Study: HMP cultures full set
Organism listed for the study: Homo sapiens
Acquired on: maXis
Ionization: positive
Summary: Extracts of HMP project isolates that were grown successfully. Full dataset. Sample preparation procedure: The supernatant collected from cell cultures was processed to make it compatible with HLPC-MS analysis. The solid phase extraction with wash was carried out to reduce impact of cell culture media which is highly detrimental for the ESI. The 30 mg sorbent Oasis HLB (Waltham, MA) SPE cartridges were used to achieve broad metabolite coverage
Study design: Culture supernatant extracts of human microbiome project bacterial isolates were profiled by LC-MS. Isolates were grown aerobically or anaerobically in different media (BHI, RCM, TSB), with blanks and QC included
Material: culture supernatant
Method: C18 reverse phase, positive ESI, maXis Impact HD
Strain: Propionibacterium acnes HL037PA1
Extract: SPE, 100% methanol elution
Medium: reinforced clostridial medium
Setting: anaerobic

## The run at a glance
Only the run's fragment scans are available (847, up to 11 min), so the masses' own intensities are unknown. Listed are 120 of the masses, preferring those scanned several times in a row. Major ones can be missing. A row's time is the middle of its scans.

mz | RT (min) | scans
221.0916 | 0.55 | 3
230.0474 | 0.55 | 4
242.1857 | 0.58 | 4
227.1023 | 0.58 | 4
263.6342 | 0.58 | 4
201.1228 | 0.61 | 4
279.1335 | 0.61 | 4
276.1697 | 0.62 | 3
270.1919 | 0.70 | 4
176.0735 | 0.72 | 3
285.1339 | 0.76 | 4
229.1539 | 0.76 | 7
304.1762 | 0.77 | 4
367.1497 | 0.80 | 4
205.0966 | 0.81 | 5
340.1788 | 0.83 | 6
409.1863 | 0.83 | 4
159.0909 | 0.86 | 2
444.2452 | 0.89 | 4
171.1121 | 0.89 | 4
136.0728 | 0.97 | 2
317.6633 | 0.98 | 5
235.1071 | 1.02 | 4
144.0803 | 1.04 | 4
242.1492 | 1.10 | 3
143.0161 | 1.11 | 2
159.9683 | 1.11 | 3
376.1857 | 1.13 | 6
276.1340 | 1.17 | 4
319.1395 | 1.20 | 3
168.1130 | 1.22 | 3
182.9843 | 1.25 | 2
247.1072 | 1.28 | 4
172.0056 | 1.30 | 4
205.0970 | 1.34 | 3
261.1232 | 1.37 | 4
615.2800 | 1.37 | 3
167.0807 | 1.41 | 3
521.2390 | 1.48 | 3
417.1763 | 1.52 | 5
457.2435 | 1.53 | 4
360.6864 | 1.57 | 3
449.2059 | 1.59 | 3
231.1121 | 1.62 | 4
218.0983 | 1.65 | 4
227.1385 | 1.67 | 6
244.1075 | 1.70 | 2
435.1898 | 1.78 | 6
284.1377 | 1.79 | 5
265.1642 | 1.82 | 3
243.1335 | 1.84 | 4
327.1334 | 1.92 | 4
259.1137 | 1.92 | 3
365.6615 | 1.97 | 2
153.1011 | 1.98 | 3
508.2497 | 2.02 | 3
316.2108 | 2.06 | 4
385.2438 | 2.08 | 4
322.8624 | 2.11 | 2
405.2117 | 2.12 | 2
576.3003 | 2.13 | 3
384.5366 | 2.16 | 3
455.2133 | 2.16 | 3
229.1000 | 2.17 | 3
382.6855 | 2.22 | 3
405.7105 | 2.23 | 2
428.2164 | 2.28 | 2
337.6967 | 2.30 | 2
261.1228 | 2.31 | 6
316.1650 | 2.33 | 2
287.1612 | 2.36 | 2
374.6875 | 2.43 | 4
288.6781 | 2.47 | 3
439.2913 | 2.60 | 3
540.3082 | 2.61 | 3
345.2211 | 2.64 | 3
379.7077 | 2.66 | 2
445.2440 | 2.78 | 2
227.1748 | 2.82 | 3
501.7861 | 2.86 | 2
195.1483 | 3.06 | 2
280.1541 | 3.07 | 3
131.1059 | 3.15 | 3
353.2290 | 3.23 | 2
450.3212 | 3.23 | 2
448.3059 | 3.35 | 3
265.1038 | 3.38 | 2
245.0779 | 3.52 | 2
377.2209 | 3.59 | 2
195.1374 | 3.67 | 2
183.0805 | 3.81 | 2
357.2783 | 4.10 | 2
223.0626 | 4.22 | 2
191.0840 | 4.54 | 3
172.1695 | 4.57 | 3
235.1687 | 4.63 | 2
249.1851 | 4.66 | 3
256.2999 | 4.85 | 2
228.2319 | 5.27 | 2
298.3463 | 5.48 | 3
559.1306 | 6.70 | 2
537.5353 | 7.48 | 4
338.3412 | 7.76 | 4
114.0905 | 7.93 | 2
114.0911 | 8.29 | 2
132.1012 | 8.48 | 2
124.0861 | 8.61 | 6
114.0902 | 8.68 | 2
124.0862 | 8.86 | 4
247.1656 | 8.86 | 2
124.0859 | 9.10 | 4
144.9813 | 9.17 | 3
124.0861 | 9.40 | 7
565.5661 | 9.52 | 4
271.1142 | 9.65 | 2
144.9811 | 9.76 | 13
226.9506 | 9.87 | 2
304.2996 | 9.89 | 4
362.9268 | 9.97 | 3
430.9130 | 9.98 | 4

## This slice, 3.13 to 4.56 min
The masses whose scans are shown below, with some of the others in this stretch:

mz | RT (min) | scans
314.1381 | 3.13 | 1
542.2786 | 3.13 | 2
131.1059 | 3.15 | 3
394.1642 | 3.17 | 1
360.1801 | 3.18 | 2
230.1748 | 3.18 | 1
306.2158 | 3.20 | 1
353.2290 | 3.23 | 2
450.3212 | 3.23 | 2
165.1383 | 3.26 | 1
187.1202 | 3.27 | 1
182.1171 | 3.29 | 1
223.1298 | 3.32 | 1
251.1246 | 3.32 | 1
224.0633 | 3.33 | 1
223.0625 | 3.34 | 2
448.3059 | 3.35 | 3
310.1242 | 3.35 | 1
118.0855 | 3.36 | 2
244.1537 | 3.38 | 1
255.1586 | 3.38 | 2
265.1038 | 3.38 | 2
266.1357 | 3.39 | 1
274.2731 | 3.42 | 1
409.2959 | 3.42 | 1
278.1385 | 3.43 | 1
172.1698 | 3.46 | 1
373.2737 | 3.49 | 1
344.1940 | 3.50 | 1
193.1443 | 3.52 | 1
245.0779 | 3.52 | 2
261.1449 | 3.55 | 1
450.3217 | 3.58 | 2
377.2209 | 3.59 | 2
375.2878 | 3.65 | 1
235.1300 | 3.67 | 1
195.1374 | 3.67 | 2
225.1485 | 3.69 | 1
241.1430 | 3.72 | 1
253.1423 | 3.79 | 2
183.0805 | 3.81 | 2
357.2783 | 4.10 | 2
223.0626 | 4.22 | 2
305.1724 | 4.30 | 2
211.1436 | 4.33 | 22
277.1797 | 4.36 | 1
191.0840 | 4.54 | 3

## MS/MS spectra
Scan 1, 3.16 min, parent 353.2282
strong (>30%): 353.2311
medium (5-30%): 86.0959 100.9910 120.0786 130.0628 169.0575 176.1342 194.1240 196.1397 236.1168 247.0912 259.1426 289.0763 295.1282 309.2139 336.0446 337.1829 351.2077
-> Fragments with one fitting formula: 86.0959 C5H12N+. Commonly read as 86.0959 (leucine or isoleucine immonium), though other structures fit.

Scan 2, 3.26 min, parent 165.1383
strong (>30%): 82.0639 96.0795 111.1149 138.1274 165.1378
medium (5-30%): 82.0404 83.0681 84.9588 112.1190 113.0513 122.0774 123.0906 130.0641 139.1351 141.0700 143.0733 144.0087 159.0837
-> Ion C10H17N2+, likely [M+H]+ of C10H16N2; structure open. This scan alone may not settle the call.
Fragment ions: 82.0639 = C5H8N+ (C5H9N lost) | 96.0795 = C6H10N+ (C4H7N lost) | 123.0906 = C7H11N2+ (C3H6 lost) | 138.1274 = C9H16N+ (HCN lost) | 165.1378 = C10H17N2+ (precursor)

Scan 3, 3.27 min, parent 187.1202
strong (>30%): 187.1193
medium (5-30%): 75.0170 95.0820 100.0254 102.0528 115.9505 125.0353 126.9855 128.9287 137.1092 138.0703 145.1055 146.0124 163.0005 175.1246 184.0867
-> Appears at about the same time as scan 2, and the two masses fit one molecule, C10H16N2, as [M+H]+ there and [M+Na]+ here. The ion is then C10H16N2Na+.

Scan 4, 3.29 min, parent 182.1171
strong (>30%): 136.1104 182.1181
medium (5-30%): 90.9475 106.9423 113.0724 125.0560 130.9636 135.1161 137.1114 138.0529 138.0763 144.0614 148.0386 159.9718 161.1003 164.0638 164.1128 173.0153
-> Ion C10H16NO2+, likely [M+H]+ of C10H15NO2; structure open.

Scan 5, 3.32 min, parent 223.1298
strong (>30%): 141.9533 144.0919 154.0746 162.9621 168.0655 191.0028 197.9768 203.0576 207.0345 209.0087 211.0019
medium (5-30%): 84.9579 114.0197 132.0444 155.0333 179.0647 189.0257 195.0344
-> No confident match or formula.

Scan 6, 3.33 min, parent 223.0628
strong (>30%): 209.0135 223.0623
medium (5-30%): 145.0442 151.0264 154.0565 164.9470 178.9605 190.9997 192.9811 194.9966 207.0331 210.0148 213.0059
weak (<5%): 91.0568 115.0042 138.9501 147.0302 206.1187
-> Reads as siloxane background ion. This scan alone may not settle the call.

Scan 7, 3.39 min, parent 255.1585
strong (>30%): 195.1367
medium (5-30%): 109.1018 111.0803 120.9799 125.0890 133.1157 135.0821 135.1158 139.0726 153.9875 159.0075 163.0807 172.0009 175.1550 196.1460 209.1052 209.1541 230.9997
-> Tentative composition C14H23O4+.
Fragment ions: 109.1018 = C8H13+ | 111.0803 = C7H11O+ | 135.1158 = C10H15+ | 195.1367 = C12H19O2+ (C2H4O2 lost) | 209.1541 = C13H21O2+ (CH2O2 lost)

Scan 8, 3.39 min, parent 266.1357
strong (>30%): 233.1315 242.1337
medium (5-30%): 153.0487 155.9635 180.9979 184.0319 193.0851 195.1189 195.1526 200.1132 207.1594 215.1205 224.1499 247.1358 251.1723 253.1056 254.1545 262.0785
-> Ion formula C12H21NNaO4+; adduct and structure open. Another ion of the same compound would help confirm this. Much of the strong signal is not assigned to this ion.

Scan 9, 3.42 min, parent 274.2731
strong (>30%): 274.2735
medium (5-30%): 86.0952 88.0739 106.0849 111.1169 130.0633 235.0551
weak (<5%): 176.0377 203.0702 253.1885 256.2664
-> Ion formula C16H36NO2+; adduct and structure open.

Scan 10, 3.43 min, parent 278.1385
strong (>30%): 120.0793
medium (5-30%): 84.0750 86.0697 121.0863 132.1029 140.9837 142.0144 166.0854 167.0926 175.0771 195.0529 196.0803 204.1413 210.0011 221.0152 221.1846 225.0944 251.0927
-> Ion C15H20NO4+, likely [M+H]+ of C15H19NO4; structure open. Likely class: Carboxylic acids and derivatives.
Fragment ions: 120.0793 = C8H10N+ | 121.0863 = C5H13O3+ | 166.0854 = C9H12NO2+ | 167.0926 = C9H13NO2+•

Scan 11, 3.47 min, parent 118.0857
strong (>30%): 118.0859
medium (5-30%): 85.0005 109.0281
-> Tentative composition C5H12NO2+. This scan alone may not settle the call.

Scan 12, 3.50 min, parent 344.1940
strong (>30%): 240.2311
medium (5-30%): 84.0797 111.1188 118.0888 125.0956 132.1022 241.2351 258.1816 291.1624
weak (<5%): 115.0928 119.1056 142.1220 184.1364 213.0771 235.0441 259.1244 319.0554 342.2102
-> Fragments with one fitting formula: 132.1022 C6H14NO2+, 84.0797 C5H10N+. Commonly read as 84.0797 (lysine or pipecolate immonium), though other structures fit.

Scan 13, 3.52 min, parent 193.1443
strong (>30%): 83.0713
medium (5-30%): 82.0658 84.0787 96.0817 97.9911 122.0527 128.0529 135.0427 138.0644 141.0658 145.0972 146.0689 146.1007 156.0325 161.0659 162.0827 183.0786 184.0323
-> Tentative composition C10H17N4+. This scan alone may not settle the call. Much of the strong signal is not assigned to this ion.

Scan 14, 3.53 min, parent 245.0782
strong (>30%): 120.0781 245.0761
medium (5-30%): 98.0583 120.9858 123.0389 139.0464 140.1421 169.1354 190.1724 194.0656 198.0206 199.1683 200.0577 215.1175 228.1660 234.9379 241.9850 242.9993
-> Tentative composition C12H14NaO4+. This scan alone may not settle the call.

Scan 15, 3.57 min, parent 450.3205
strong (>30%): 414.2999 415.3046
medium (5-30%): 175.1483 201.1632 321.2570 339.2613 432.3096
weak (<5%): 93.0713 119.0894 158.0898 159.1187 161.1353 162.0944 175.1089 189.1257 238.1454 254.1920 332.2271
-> Ion C26H44NO5+, likely [M+H]+ of C26H43NO5; structure open. Likely class: Steroids and steroid derivatives.
Fragment ions: 175.1483 = C13H19+ | 189.1257 = C13H17O+ | 201.1632 = C15H21+ | 321.2570 = C24H33+ | 414.2999 = C26H40NO3+ (2 H2O lost) | 432.3096 = C26H42NO4+ (H2O lost)

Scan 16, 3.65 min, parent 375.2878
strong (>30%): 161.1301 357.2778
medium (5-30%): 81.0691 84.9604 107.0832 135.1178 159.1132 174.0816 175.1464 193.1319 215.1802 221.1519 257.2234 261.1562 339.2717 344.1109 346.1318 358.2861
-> Ion formula C24H39O3+; adduct and structure open. Much of the strong signal is not assigned to this ion.

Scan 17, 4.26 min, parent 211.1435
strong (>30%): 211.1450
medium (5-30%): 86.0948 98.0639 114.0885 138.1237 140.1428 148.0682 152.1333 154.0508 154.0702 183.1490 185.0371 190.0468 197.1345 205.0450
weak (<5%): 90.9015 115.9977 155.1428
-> Tentative composition C11H19N2O2+.

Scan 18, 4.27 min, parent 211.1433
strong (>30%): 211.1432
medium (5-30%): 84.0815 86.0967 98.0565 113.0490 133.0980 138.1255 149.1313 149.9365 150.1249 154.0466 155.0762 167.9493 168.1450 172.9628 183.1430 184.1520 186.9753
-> Ion C11H19N2O2+, likely [M+H]+ of C11H18N2O2; structure open.

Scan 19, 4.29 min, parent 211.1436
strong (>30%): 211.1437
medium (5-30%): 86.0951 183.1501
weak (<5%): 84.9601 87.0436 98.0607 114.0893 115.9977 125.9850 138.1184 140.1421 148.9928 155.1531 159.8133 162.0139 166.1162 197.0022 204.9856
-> Ion C11H19N2O2+, likely [M+H]+ of C11H18N2O2; structure open. Likely class: Carboxylic acids and derivatives.
Chance of each structure for C11H18N2O2 [M+H]+: Cyclo(proline-leucine), CC(C)CC1NC(=O)C2CCCN2C1=O, p=11% | CCCCC1NC(=O)C2CCCN2C1=O, p=9% | something else, p=80%
Fragment ions: 86.0951 = C5H12N+ | 87.0436 = C4H7O2+ | 98.0607 = C5H8NO+ | 140.1421 = C9H18N+ (C2HNO2 lost) | 155.1531 = C9H19N2+ (C2O2 lost) | 183.1501 = C10H19N2O+ (CO lost) | 211.1437 = C11H19N2O2+ (precursor)

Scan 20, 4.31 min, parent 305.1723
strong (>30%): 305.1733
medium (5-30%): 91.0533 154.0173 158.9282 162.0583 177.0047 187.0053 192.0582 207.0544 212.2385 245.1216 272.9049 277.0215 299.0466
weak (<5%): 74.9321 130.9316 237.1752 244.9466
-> Tentative composition C18H25O4+. This spectrum alone may not be enough to confirm it.

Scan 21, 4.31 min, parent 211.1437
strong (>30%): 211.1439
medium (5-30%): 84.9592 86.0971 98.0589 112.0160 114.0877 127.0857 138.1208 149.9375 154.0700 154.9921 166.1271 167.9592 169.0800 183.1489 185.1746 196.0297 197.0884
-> Tentatively Cyclo(proline-leucine), CC(C)CC1NC(=O)C2CCCN2C1=O or a related isomer (C11H18N2O2, [M+H]+).

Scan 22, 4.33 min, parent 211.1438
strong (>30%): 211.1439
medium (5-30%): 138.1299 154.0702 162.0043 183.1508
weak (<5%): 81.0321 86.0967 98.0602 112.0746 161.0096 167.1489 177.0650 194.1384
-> Ion formula C11H19N2O2+; adduct and structure open.

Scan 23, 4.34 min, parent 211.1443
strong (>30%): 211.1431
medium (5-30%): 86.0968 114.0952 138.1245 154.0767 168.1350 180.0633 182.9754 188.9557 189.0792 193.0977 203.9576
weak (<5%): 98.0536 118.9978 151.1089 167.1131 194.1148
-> Ion C11H19N2O2+, likely [M+H]+ of C11H18N2O2; structure open.

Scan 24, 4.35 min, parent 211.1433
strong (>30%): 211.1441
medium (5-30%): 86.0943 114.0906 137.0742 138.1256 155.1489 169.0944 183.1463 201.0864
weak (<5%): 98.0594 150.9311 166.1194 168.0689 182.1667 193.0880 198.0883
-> Ion formula C11H19N2O2+; adduct and structure open.

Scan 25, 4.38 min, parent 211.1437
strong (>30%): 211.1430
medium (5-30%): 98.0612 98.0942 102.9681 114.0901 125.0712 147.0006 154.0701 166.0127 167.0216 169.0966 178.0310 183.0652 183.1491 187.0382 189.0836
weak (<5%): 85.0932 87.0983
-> Tentatively Cyclo(proline-leucine), CC(C)CC1NC(=O)C2CCCN2C1=O or a related isomer (C11H18N2O2, [M+H]+).

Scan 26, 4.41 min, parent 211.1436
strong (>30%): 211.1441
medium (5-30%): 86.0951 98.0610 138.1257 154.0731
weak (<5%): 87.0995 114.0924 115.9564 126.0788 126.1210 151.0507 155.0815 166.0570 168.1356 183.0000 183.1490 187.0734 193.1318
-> Tentatively Cyclo(proline-leucine), CC(C)CC1NC(=O)C2CCCN2C1=O or a related isomer (C11H18N2O2, [M+H]+).

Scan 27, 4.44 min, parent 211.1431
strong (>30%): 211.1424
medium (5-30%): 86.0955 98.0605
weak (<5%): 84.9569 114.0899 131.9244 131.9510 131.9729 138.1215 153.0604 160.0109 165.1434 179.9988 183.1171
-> Ion formula C11H19N2O2+; adduct and structure open. This scan alone may not settle the call.

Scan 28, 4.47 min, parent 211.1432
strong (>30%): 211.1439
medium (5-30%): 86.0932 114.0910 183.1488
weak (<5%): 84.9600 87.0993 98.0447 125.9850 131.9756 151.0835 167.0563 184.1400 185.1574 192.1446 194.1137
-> Tentative composition C11H19N2O2+.

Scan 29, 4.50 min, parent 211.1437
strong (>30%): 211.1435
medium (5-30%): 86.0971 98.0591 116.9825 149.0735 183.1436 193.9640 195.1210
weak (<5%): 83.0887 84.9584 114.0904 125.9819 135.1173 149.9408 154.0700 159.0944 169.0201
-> Ion formula C11H19N2O2+; adduct and structure open.

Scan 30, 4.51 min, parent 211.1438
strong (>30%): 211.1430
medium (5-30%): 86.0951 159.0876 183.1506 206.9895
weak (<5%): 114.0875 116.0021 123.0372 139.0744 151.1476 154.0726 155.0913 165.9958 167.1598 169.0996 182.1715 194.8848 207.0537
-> Ion C11H19N2O2+, likely [M+H]+ of C11H18N2O2; structure open.

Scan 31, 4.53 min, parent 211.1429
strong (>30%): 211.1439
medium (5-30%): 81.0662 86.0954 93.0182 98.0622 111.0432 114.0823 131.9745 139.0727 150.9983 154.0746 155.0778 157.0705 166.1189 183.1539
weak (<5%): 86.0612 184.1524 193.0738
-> Ion formula C11H19N2O2+; adduct and structure open. This scan alone may not settle the call.

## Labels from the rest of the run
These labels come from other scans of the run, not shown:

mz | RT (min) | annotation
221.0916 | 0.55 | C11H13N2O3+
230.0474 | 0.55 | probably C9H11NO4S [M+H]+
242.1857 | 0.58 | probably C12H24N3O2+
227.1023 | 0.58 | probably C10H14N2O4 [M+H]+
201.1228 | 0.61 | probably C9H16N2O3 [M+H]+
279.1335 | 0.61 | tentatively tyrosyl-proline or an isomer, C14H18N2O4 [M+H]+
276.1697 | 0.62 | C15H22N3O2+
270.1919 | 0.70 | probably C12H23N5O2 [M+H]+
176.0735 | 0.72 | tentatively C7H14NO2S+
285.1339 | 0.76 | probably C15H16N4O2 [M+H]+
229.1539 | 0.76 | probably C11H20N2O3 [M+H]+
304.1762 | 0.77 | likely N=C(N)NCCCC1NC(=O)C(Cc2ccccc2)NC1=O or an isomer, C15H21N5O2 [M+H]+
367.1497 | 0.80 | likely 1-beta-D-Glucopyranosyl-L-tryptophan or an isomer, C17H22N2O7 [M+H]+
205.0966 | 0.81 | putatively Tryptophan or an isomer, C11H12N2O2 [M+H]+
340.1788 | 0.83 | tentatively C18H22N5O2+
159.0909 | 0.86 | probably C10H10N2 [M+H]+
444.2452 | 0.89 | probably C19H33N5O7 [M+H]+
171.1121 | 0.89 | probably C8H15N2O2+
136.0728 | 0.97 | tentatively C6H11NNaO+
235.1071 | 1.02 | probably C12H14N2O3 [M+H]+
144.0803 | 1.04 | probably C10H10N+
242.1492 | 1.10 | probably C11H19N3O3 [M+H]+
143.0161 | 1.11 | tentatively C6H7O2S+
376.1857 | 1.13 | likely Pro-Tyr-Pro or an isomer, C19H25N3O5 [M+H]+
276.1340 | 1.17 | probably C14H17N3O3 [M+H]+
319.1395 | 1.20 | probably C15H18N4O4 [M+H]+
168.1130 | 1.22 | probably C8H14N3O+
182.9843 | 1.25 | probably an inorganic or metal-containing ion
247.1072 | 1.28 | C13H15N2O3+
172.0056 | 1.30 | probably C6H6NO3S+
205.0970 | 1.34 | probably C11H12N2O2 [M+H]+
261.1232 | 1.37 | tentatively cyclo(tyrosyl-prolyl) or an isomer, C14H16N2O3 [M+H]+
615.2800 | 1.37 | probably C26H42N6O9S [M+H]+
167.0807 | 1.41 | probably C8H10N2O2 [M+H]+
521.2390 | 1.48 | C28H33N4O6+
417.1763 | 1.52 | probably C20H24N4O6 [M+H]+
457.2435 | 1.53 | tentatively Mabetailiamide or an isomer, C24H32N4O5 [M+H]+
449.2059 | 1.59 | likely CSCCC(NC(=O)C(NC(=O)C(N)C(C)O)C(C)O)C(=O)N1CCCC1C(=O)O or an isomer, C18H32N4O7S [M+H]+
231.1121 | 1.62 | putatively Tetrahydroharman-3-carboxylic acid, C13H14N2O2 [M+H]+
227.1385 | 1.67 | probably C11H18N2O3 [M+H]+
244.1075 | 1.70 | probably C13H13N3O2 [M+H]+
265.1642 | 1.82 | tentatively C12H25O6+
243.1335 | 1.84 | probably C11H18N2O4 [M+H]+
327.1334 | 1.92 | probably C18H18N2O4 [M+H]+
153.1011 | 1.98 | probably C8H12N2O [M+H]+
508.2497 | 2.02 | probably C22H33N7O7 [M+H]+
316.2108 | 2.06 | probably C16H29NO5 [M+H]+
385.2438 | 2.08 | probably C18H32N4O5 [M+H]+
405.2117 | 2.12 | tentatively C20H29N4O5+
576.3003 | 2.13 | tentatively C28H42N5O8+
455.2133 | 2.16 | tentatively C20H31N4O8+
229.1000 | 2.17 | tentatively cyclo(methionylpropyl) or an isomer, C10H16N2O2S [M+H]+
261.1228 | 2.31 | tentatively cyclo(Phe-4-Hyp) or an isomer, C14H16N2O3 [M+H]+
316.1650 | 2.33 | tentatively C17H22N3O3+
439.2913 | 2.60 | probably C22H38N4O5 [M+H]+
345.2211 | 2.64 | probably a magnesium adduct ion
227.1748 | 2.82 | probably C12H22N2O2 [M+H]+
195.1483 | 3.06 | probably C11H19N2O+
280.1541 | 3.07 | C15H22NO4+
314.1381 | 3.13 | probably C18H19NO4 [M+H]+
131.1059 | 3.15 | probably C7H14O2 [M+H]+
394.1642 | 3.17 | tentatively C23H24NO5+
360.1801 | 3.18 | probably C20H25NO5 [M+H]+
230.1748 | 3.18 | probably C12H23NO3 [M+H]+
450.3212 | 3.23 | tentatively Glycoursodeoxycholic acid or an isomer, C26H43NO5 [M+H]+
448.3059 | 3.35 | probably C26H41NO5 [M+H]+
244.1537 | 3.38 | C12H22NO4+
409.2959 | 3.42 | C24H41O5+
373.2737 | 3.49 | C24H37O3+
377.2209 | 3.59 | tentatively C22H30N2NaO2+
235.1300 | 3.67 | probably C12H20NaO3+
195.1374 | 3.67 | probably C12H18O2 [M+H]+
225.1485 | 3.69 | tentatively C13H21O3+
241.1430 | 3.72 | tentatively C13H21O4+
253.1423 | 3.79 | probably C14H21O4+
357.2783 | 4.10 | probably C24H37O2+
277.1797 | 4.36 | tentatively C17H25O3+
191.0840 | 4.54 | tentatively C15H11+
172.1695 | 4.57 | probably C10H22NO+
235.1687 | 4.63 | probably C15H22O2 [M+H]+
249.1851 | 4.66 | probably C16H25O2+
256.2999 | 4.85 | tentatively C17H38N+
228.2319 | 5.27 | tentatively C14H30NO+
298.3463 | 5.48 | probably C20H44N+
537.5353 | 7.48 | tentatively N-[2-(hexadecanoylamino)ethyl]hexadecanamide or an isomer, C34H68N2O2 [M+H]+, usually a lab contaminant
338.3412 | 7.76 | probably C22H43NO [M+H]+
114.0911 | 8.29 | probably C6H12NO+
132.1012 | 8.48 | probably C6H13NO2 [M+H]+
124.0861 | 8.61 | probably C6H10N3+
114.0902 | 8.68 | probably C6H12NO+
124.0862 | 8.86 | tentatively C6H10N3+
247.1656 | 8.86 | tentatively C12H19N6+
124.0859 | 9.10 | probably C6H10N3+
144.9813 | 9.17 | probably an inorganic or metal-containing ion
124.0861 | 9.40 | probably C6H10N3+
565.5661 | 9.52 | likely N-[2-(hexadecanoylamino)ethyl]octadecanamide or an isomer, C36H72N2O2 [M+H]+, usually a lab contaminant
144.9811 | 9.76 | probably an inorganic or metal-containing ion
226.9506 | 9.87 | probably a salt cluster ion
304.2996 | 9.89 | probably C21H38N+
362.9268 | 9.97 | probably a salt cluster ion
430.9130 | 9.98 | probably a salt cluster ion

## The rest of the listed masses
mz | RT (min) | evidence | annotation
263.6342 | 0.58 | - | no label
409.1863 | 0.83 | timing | probably [2M+H]+ of the molecule that gives 205.0966 (putatively Tryptophan or an isomer)
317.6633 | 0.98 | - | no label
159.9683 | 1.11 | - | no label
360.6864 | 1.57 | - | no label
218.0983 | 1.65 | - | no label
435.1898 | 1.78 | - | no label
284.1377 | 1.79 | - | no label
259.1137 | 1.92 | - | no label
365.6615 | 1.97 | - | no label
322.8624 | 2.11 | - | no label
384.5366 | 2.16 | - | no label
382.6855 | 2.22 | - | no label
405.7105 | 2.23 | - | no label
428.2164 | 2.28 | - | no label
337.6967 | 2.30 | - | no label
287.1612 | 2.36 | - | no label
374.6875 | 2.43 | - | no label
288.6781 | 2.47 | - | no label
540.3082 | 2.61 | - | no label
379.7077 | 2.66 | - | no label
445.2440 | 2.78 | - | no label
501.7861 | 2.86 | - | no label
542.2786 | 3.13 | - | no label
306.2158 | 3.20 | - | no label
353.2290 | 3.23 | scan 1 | no label
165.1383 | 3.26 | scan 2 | probably C10H16N2 [M+H]+
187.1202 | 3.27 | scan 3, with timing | probably [M+Na]+ of the molecule that gives 165.1383 (C10H16N2)
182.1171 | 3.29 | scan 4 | probably C10H15NO2 [M+H]+
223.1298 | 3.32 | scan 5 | no label
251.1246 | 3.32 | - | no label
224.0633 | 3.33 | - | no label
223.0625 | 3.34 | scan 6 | probably a siloxane background ion
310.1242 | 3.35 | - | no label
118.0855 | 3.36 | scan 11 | tentatively C5H12NO2+
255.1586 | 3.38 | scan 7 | tentatively C14H23O4+
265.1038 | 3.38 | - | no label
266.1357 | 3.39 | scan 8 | probably C12H21NNaO4+ (the spectrum may be mixed)
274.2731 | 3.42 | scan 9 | probably C16H36NO2+
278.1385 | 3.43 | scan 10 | probably C15H19NO4 [M+H]+
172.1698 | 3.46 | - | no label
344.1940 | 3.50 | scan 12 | no label
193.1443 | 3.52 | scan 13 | tentatively C10H17N4+ (the spectrum may be mixed)
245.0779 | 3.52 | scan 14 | tentatively C12H14NaO4+
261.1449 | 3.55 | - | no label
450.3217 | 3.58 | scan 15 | probably C26H43NO5 [M+H]+
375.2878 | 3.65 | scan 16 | probably C24H39O3+ (the spectrum may be mixed)
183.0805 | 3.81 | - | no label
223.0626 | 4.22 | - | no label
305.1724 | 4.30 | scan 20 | tentatively C18H25O4+
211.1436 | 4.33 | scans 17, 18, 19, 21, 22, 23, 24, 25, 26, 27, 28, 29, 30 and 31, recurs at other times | tentatively Cyclo(proline-leucine) or an isomer, C11H18N2O2 [M+H]+ (perhaps background, or a peak's tail)
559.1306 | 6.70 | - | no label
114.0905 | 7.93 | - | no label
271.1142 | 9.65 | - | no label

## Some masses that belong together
- At 0.81 min, 2 masses probably come from one molecule, putatively Tryptophan or an isomer (C11H12N2O2): 205.0966 [M+H]+ and 409.1863 [2M+H]+.
- At 3.26 min, 2 masses probably come from one molecule, C10H16N2: 165.1383 [M+H]+ and 187.1202 [M+Na]+.